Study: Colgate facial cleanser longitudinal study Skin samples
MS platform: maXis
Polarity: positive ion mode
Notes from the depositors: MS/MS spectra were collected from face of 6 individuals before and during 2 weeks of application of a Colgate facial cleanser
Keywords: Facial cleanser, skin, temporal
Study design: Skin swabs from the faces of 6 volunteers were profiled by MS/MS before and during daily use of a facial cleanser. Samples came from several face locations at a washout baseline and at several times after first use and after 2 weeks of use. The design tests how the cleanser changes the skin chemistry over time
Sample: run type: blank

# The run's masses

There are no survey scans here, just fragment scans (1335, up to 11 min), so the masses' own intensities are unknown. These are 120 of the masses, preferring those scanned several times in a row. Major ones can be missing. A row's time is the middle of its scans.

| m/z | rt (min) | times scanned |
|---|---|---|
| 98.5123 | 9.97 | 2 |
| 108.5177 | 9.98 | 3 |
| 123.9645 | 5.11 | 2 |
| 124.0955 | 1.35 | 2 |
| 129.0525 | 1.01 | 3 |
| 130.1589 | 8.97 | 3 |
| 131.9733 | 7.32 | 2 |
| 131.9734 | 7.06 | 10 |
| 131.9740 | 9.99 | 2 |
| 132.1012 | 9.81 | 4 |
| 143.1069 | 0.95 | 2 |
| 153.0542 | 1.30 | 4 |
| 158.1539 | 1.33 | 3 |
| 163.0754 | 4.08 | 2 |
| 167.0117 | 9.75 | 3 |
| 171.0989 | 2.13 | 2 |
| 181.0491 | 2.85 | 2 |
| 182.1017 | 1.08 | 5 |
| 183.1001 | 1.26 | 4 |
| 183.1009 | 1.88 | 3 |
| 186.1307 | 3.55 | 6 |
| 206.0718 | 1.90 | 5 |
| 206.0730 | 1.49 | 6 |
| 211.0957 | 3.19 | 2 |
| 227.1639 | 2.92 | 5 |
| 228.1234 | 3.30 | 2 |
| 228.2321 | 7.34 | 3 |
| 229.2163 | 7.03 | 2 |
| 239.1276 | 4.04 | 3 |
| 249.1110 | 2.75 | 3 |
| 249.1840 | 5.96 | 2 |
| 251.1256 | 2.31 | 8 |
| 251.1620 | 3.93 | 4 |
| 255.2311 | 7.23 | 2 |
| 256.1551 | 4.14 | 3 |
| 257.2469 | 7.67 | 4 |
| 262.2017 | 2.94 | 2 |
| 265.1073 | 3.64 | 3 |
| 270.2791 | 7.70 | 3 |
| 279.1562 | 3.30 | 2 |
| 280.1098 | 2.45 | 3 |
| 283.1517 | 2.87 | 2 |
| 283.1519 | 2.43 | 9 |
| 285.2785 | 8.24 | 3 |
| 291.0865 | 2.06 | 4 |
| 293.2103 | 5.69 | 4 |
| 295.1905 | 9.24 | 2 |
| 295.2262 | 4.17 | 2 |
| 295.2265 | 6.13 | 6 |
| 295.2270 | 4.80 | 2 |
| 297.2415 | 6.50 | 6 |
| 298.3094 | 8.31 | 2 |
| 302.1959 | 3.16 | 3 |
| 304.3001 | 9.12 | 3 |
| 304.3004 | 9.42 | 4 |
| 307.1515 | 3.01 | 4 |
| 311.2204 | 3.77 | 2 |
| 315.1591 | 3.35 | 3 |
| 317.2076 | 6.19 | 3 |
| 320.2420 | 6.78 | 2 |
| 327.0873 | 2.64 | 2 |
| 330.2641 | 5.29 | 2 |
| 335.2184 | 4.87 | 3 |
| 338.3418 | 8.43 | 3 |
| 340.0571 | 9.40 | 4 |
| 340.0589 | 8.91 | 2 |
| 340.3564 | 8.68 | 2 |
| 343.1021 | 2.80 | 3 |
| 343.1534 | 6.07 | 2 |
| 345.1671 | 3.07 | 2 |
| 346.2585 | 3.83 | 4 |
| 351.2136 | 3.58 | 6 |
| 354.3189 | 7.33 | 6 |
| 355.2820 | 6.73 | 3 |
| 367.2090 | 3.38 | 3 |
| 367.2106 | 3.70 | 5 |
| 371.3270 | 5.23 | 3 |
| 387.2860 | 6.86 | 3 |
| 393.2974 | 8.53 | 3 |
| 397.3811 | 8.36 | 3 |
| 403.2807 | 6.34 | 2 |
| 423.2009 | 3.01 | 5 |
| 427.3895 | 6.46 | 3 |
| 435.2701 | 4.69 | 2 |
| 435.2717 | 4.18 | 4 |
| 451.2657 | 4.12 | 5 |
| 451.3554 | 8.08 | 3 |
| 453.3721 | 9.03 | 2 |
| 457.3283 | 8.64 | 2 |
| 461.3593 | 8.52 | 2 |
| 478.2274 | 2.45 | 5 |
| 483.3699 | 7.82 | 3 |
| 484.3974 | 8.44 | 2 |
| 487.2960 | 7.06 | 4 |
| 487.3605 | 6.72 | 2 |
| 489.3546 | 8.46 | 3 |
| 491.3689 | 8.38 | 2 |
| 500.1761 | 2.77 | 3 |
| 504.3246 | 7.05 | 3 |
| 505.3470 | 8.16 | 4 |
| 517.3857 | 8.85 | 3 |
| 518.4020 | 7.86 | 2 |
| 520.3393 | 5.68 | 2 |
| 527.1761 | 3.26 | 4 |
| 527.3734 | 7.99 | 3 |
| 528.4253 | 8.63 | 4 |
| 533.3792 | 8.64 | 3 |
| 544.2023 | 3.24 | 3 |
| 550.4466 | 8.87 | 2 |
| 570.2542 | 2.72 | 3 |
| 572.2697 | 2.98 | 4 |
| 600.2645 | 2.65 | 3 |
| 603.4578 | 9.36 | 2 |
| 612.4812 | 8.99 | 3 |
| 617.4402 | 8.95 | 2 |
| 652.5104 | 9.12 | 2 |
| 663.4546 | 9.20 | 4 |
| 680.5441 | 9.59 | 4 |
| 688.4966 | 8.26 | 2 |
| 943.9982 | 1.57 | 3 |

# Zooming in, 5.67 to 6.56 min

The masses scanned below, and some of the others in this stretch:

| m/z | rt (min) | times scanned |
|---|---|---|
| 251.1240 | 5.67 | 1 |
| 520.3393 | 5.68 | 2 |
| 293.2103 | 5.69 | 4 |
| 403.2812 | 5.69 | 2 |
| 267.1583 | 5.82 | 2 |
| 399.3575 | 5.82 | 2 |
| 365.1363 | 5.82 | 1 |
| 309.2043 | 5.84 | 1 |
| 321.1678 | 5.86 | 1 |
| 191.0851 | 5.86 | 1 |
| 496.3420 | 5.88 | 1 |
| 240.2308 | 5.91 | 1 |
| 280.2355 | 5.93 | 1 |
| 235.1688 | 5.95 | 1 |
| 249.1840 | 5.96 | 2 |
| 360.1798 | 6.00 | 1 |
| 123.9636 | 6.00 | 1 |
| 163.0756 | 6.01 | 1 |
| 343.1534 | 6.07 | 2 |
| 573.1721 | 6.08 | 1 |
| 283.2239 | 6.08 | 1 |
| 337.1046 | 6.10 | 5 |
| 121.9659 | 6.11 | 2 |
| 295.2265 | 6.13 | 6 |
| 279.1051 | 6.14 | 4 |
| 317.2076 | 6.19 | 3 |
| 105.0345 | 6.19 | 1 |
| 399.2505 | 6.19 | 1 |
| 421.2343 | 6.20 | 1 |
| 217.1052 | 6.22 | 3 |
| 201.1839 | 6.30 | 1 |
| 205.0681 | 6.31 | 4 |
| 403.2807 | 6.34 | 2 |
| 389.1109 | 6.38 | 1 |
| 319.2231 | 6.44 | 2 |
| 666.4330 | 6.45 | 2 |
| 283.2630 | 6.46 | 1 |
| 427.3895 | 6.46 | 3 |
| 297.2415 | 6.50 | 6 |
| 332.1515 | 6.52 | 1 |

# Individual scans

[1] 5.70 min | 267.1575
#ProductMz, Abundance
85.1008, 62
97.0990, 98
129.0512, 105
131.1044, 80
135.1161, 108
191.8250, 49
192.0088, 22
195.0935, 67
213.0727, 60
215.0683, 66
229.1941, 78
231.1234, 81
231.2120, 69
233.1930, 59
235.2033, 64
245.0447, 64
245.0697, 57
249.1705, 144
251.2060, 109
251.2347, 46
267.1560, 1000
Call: Precursor loses C5H8O4 to 135.1161. Fragments with one fitting formula: 85.1008 C6H13+.

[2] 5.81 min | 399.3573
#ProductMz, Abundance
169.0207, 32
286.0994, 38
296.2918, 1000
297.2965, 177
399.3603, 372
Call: Ion formula C23H47N2O3+; adduct and structure open. This scan alone may not settle the call. Much of the strong signal is not assigned to this ion.

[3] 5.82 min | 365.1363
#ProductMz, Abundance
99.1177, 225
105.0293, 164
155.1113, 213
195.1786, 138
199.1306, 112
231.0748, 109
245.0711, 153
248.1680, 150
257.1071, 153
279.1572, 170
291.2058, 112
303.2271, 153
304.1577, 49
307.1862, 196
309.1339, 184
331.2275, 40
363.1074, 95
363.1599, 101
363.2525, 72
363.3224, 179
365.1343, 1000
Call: Best ion formula, uncertain: C20H22NaO5+. This ion alone may not settle the call. Much of the strong signal is not assigned to this ion.

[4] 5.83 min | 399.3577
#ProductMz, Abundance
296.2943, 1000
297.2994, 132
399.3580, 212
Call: [M+H]+ of C23H46N2O3; probably pendecamaine, CCCCCCCCCCCCCCCC(=O)NCCC[N+](C)(C)CC(=O)[O-] or a near isomer. Likely class: Carboxylic acids and derivatives.
Annotated peaks: 296.2943: C19H38NO+ (C4H9NO2 lost); 399.3580: C23H47N2O3+ precursor

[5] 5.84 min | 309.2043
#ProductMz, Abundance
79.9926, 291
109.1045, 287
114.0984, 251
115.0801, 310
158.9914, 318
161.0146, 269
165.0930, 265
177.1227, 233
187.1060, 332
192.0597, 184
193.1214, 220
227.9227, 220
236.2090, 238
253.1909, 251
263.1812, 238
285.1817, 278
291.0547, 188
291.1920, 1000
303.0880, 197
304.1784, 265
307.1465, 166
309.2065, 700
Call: Ion formula C18H29O4+; adduct and structure open. This scan alone may not settle the call. Much of the strong signal is not assigned to this ion.

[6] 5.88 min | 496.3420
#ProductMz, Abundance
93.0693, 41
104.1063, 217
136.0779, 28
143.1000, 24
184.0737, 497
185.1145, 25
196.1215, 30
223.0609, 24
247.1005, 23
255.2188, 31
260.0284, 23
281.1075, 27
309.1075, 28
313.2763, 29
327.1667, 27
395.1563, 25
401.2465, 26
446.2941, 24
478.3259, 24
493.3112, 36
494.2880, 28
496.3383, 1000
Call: Best ion formula, uncertain: C24H51NO7P+. Likely class: Glycerophospholipids.
Annotated peaks: 93.0693: C7H9+; 104.1063: C5H14NO+; 184.0737: C5H15NO4P+; 401.2465: C21H38O5P+; 478.3259: C24H49NO6P+ (H2O lost); 496.3383: C24H51NO7P+ precursor

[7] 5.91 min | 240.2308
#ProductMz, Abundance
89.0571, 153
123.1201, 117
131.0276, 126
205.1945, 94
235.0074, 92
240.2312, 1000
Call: Best ion formula, uncertain: C15H30NO+. This scan alone may not settle the call.

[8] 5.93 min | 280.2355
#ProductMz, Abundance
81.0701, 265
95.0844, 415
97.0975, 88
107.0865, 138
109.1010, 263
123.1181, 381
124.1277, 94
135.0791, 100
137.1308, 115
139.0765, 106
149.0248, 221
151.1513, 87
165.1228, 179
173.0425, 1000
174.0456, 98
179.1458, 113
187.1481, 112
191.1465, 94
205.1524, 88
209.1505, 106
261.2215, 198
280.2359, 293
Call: Unassigned.

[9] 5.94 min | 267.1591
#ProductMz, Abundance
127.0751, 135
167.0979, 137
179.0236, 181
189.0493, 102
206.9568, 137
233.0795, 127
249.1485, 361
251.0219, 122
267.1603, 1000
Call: Best ion formula, uncertain: C15H23O4+.

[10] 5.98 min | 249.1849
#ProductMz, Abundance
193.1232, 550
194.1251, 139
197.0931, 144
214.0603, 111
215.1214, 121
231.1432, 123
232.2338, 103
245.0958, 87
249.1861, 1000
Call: Best ion formula, uncertain: C16H25O2+.

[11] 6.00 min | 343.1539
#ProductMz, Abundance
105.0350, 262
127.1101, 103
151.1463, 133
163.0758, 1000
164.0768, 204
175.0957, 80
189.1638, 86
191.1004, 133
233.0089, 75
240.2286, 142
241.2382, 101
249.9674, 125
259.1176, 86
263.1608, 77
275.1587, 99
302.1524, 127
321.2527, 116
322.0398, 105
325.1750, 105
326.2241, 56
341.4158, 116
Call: [M+H]+ of C20H22O5, probably Di(propylene glycol) dibenzoate, CC(COCC(C)OC(=O)c1ccccc1)OC(=O)c1ccccc1.

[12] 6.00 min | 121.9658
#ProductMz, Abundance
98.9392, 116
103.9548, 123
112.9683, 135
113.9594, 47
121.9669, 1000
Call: Reads as inorganic or metal-containing ion.

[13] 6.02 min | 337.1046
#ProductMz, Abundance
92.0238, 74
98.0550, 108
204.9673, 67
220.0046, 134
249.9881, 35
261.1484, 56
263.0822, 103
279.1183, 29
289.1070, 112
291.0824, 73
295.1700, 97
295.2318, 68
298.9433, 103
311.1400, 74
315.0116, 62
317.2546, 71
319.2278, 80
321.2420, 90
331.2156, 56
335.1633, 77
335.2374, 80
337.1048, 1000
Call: Best ion formula, uncertain: C18H18NaO5+. This ion alone may not settle the call.

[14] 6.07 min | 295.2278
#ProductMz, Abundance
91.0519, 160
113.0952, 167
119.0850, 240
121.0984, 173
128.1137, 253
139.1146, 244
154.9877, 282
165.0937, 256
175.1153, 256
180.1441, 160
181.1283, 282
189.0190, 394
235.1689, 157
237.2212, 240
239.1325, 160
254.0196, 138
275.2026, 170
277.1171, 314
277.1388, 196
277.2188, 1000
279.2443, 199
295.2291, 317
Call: Best ion formula, uncertain: C18H31O3+. This scan alone may not settle the call. Much of the strong signal is not assigned to this ion.

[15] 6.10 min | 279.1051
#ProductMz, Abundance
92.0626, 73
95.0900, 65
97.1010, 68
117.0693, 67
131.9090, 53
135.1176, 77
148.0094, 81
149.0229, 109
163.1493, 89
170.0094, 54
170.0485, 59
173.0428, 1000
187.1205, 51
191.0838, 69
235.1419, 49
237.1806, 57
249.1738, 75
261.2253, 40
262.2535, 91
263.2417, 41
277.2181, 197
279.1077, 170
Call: Formula candidates: C15H19O3S+, score 0.34. Fragments with one fitting formula: 135.1176 C10H15+, 117.0693 C9H9+, 97.1010 C7H13+.

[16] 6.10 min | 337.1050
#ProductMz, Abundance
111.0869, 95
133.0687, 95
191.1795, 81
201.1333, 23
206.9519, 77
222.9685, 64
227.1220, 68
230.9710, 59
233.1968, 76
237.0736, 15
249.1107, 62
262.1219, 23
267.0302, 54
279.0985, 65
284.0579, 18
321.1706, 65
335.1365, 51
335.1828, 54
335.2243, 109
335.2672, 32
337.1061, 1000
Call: Best ion formula, uncertain: C18H18NaO5+. This ion alone may not settle the call.

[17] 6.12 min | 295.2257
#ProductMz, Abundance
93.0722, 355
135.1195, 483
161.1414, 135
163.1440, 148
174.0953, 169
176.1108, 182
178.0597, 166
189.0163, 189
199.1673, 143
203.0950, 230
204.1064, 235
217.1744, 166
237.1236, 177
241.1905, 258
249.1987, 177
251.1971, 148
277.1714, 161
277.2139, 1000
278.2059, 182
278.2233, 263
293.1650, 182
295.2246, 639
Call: Best ion formula, uncertain: C18H31O3+. Much of the strong signal is not assigned to this ion.

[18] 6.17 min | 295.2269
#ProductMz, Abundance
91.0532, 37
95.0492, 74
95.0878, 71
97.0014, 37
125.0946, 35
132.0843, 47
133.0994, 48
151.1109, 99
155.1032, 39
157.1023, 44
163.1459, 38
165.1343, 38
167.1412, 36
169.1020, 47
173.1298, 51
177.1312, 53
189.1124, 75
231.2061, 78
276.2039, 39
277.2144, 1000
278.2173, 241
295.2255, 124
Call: Ion formula C18H31O3+; adduct and structure open.
Annotated peaks: 95.0492: C6H7O+; 151.1109: C10H15O+ (C8H16O2 lost); 277.2144: C18H29O2+ (H2O lost); 295.2255: C18H31O3+ precursor

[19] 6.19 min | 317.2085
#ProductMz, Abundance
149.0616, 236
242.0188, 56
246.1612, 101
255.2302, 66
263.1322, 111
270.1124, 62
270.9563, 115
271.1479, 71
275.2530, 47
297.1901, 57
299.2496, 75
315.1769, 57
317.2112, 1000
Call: Best ion formula, uncertain: C20H29O3+. This scan alone may not settle the call.

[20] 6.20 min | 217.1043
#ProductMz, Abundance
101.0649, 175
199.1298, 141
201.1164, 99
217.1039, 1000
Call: Best ion formula, uncertain: C6H13N6O3+. This scan alone may not settle the call.

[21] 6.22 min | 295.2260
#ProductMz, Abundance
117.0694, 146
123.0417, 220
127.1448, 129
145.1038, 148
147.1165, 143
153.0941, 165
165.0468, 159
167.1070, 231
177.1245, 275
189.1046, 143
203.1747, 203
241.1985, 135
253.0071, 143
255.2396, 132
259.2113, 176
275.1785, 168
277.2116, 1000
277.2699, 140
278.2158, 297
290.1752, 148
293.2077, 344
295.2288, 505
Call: Best ion formula, uncertain: C18H31O3+.

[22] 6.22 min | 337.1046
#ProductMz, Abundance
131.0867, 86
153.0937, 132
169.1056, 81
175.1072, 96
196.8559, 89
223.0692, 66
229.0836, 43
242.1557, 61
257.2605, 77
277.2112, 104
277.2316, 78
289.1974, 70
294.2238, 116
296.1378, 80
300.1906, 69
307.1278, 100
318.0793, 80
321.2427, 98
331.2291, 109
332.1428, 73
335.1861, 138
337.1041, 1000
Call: Ion formula C18H18NaO5+; adduct and structure open. This ion alone may not settle the call.

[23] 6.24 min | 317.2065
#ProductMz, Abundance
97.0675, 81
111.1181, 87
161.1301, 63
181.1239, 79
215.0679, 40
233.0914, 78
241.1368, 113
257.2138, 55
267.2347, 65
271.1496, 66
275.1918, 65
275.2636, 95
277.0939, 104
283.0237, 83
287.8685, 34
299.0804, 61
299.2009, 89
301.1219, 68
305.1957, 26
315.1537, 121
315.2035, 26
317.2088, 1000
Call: Best ion formula, uncertain: C18H30NaO3+. This scan alone may not settle the call.

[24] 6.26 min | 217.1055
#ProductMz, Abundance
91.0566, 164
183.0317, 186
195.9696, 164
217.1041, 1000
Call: Best ion formula, uncertain: C6H13N6O3+. This scan alone may not settle the call.

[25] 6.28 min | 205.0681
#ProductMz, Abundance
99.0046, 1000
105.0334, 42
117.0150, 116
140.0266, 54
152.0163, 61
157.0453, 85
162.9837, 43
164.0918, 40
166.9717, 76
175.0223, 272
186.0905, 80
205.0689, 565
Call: Best ion formula, uncertain: C6H14NaO6+. This ion alone may not settle the call.
Annotated peaks: 99.0046: C2H4NaO3+ (C4H10O3 lost); 117.0150: C2H6NaO4+ (C4H8O2 lost); 175.0223: C4H8NaO6+ (C2H6 lost); 205.0689: C6H14NaO6+ precursor

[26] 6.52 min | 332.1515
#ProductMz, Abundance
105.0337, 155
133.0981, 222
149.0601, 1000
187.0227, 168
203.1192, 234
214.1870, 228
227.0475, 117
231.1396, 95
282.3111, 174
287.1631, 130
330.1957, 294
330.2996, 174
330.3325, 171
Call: Best ion formula, uncertain: C18H22NO5+. This scan alone may not settle the call. Much of the strong signal is not assigned to this ion.

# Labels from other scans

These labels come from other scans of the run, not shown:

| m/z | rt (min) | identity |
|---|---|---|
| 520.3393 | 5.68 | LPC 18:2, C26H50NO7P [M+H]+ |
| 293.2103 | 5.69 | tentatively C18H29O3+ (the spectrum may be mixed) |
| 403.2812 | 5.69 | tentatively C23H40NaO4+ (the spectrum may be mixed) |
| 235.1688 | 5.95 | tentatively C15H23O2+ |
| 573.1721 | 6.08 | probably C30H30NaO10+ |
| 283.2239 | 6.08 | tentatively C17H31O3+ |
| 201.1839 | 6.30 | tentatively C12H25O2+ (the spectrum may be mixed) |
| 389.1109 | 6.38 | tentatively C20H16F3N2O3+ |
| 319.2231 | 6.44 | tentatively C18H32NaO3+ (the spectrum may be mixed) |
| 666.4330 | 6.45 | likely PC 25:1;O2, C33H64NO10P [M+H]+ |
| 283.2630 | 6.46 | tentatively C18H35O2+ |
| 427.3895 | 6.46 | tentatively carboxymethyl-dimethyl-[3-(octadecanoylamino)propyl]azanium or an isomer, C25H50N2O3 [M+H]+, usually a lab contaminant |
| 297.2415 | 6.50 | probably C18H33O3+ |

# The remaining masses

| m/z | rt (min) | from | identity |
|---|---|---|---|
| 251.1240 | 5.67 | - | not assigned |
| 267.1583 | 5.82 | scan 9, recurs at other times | tentatively C15H23O4+ (perhaps background, or a peak's tail) |
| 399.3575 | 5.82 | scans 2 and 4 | likely pendecamaine or an isomer, C23H46N2O3 [M+H]+, usually a lab contaminant |
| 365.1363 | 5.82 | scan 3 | tentatively C20H22NaO5+ (the spectrum may be mixed) |
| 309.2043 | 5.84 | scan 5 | probably C18H29O4+ (the spectrum may be mixed) |
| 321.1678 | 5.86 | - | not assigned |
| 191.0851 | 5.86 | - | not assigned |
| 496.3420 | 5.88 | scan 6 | tentatively C24H51NO7P+ |
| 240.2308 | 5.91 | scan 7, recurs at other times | tentatively C15H30NO+ (perhaps background, or a peak's tail) |
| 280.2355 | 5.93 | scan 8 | not assigned |
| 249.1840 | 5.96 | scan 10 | tentatively C16H25O2+ |
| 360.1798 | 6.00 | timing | probably [M+NH4]+ of the molecule that gives 343.1534 (likely Di(propylene glycol) dibenzoate), usually a lab contaminant |
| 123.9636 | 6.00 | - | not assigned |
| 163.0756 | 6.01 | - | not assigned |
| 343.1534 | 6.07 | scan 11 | likely Di(propylene glycol) dibenzoate, C20H22O5 [M+H]+, usually a lab contaminant |
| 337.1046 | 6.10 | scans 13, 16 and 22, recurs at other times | tentatively C18H18NaO5+ (perhaps background, or a peak's tail) |
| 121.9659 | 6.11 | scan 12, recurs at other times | probably an inorganic or metal-containing ion (perhaps background, or a peak's tail) |
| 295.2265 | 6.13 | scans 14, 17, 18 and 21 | tentatively C18H31O3+ (the spectrum may be mixed) |
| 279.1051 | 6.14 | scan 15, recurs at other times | not assigned (perhaps background, or a peak's tail) |
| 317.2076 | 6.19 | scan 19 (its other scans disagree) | tentatively C20H29O3+ |
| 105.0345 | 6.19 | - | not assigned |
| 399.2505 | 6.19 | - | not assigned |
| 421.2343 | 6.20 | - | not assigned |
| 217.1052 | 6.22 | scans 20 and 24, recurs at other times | tentatively C6H13N6O3+ (perhaps background, or a peak's tail) |
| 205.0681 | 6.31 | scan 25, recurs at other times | tentatively C6H14NaO6+ (perhaps background, or a peak's tail) |
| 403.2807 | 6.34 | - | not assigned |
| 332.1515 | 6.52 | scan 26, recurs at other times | tentatively C18H22NO5+ (the spectrum may be mixed) (perhaps background, or a peak's tail) |

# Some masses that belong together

- At 6.07 min, 2 masses probably come from one molecule, likely Di(propylene glycol) dibenzoate (C20H22O5), usually a lab contaminant: 343.1534 [M+H]+ and 360.1798 [M+NH4]+.